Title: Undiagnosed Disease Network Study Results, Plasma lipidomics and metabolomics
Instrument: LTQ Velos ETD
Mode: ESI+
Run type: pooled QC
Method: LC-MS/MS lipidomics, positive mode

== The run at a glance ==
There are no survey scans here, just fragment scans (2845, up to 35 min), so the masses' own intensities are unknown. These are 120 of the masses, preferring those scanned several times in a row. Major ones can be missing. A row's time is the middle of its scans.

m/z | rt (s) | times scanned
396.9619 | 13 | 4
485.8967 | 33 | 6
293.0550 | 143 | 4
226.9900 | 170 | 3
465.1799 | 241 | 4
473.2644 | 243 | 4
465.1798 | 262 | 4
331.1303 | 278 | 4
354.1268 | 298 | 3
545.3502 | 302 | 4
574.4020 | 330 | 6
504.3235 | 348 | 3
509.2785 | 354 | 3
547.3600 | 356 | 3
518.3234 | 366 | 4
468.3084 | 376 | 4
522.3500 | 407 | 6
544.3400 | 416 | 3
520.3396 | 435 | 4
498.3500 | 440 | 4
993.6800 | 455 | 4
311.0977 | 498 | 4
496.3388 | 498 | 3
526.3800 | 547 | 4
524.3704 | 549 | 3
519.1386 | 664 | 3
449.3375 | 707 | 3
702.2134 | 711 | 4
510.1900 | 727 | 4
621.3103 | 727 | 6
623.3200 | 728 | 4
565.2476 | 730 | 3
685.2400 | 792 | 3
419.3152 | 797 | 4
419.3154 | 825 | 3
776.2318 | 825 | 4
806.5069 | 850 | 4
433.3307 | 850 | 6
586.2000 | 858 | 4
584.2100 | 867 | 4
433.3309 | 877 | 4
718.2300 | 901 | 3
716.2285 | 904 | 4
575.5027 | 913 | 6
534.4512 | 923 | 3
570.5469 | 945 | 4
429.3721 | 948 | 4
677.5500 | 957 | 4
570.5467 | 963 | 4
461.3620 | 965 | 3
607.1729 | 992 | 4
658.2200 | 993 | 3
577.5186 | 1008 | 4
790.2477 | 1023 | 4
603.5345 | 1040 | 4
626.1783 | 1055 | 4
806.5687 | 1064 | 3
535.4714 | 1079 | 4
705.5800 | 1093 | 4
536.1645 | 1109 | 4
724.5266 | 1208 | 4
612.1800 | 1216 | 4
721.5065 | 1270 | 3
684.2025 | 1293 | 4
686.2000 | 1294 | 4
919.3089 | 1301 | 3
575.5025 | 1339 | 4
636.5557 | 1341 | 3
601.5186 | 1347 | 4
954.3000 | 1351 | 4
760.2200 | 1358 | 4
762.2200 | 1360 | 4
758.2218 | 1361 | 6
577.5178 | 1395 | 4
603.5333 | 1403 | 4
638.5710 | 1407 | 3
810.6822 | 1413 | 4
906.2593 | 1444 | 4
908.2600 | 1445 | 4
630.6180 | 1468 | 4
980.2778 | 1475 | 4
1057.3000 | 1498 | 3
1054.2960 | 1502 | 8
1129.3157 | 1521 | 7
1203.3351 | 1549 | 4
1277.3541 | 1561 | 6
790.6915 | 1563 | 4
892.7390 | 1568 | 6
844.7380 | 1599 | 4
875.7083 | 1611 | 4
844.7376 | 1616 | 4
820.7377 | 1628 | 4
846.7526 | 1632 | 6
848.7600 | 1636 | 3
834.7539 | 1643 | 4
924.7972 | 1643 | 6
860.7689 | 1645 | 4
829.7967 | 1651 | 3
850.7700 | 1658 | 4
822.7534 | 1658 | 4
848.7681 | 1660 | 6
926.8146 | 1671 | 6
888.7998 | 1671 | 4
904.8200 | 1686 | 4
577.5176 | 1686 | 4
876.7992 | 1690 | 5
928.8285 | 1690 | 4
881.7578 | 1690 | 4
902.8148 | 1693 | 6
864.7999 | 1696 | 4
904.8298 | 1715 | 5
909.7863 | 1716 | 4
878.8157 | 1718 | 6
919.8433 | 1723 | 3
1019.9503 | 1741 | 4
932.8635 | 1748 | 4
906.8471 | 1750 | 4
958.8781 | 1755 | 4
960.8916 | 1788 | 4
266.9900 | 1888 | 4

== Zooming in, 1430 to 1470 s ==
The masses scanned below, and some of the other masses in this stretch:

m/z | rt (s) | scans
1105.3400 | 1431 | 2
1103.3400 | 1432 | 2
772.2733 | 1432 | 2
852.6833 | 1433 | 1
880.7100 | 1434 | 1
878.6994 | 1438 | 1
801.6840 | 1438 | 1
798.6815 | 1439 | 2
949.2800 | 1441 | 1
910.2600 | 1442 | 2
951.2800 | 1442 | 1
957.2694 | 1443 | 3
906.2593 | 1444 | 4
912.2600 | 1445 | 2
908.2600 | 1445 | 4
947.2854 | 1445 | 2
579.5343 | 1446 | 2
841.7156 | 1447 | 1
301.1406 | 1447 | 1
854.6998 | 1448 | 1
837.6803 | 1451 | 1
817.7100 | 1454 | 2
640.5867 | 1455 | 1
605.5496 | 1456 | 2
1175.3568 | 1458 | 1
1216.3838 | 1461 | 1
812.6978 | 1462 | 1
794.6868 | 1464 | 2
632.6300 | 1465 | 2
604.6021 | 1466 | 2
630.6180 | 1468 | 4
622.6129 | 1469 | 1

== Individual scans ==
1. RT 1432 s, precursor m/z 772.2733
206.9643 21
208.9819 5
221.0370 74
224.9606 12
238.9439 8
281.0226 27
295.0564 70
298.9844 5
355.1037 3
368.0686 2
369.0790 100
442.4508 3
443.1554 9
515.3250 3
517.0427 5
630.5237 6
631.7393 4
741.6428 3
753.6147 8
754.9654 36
Reads as siloxane background ion. This scan alone may not settle the call.

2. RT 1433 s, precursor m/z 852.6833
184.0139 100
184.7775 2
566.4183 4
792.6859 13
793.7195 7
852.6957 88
Best ion formula, uncertain: C50H95NO7P+. This scan alone may not settle the call.

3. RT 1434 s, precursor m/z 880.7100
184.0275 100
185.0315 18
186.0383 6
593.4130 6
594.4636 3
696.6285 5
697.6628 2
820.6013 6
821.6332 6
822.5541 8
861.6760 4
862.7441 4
Best ion formula, uncertain: C52H99NO7P+. This scan alone may not settle the call.
Peak assignments: m/z 184.0275 C8H9O3P+• | m/z 696.6285 C46H82NO3+

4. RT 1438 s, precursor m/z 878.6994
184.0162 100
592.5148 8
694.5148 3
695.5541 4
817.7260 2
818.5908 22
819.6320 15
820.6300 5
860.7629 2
Probably PC O-44:5, C52H96NO7P, as [M+H]+. This scan alone may not settle the call.
Peak assignments: m/z 184.0162 C7H7NO3P+

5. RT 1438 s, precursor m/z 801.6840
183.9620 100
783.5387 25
Best ion formula, uncertain: C46H94N2O6P+. Some main peaks are unassigned, so the spectrum may be mixed.

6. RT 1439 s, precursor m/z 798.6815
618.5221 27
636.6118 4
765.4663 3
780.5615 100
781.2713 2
Composition C47H92NO8+; not identified further. This scan alone may not settle the call.

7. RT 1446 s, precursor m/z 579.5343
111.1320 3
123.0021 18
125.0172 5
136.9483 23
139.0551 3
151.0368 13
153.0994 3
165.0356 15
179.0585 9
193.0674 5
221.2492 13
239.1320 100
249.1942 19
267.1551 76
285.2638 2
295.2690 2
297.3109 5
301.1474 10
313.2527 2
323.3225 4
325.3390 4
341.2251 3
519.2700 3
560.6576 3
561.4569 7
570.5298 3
Composition C37H71O4+; not identified further. This scan alone may not settle the call. Some main peaks are unassigned, so the spectrum may be mixed.

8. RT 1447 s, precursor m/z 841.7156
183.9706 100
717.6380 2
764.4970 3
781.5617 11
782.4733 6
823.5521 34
Best ion formula, uncertain: C49H98N2O6P+. This scan alone may not settle the call. Some main peaks are unassigned, so the spectrum may be mixed.

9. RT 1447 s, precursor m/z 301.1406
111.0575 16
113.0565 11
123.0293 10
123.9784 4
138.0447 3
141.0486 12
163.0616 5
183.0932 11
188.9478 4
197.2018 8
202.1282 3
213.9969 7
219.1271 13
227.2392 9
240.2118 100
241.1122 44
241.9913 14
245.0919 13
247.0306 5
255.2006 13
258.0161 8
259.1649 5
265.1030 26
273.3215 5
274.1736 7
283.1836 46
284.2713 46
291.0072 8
Composition C16H22NaO4+; not identified further. This ion alone may not settle the call. Some main peaks are unassigned, so the spectrum may be mixed.

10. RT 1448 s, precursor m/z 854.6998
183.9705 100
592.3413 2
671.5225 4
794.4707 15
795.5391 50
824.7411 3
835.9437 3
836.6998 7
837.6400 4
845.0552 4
Best ion formula, uncertain: C50H97NO7P+. This scan alone may not settle the call. Some main peaks are unassigned, so the spectrum may be mixed.

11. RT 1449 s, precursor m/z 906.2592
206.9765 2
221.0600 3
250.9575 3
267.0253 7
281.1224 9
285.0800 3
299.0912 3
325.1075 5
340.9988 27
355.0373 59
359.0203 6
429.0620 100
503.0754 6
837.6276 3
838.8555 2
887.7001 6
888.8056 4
Reads as siloxane background ion. This scan alone may not settle the call.

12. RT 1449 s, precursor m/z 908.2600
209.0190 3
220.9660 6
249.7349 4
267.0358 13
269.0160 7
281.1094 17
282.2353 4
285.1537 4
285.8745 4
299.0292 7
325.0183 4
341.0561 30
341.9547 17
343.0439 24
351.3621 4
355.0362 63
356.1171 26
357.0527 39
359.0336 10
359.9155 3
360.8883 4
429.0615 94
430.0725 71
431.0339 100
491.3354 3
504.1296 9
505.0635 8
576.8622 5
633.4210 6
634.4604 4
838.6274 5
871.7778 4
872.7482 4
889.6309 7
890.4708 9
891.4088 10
Reads as siloxane background ion. This scan alone may not settle the call.

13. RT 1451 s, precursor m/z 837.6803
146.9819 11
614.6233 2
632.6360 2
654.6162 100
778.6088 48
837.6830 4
Probably SM 42:1;O2, C47H95N2O6P, as [M+Na]+.
Peak assignments: m/z 146.9819 C2H5NaO4P+ | m/z 778.6088 C44H86NNaO6P+ | m/z 837.6830 C47H95N2NaO6P+ precursor

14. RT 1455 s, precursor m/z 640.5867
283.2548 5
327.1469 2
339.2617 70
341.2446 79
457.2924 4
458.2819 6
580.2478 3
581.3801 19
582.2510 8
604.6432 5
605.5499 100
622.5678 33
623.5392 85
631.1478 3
Best ion formula, uncertain: C39H78NO5+.

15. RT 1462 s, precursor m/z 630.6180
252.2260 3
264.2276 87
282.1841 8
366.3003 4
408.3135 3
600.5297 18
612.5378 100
Best ion formula, uncertain: C42H80NO2+. This scan alone may not settle the call. Some main peaks are unassigned, so the spectrum may be mixed.

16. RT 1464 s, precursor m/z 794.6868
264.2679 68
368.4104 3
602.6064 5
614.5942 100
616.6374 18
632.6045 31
Composition C48H92NO7+; not identified further. This scan alone may not settle the call.

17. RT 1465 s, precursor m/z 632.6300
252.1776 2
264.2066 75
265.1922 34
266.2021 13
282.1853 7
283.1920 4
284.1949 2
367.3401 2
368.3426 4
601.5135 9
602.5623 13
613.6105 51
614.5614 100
Composition C42H82NO2+; not identified further. This scan alone may not settle the call. Some main peaks are unassigned, so the spectrum may be mixed.

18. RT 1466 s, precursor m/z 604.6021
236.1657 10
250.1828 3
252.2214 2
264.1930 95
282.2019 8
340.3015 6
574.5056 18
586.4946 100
Composition C40H78NO2+; not identified further. This scan alone may not settle the call. Some main peaks are unassigned, so the spectrum may be mixed.

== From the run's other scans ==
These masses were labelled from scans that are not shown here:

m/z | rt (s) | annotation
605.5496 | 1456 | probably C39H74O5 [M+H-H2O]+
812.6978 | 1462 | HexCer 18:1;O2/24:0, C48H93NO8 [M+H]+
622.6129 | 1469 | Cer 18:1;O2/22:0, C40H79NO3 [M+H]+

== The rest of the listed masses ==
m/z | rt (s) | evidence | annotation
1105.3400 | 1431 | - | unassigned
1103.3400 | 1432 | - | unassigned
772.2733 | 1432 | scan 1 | probably a siloxane background ion
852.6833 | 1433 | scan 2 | tentatively C50H95NO7P+
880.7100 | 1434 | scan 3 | tentatively C52H99NO7P+
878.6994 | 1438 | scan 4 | likely PC O-44:5, C52H96NO7P [M+H]+
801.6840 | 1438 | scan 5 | tentatively C46H94N2O6P+ (the spectrum may be mixed)
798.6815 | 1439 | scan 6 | probably C47H92NO8+
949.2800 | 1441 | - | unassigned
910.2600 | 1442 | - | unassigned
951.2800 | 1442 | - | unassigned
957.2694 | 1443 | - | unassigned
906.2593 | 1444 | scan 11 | probably a siloxane background ion
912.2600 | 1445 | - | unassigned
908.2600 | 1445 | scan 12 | probably a siloxane background ion
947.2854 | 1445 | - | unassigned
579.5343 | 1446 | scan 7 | probably C37H71O4+ (the spectrum may be mixed)
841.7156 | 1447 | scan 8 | tentatively C49H98N2O6P+ (the spectrum may be mixed)
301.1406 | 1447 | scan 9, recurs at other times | probably C16H22NaO4+ (the spectrum may be mixed) (perhaps background, or a peak's tail)
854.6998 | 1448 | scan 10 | tentatively C50H97NO7P+ (the spectrum may be mixed)
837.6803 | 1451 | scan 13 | likely SM 42:1;O2, C47H95N2O6P [M+Na]+
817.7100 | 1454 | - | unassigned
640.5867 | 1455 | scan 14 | tentatively C39H78NO5+
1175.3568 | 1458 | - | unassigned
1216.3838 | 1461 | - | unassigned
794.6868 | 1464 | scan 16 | probably C48H92NO7+
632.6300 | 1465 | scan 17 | probably C42H82NO2+ (the spectrum may be mixed)
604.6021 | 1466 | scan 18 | probably C40H78NO2+ (the spectrum may be mixed)
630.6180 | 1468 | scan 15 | tentatively C42H80NO2+ (the spectrum may be mixed)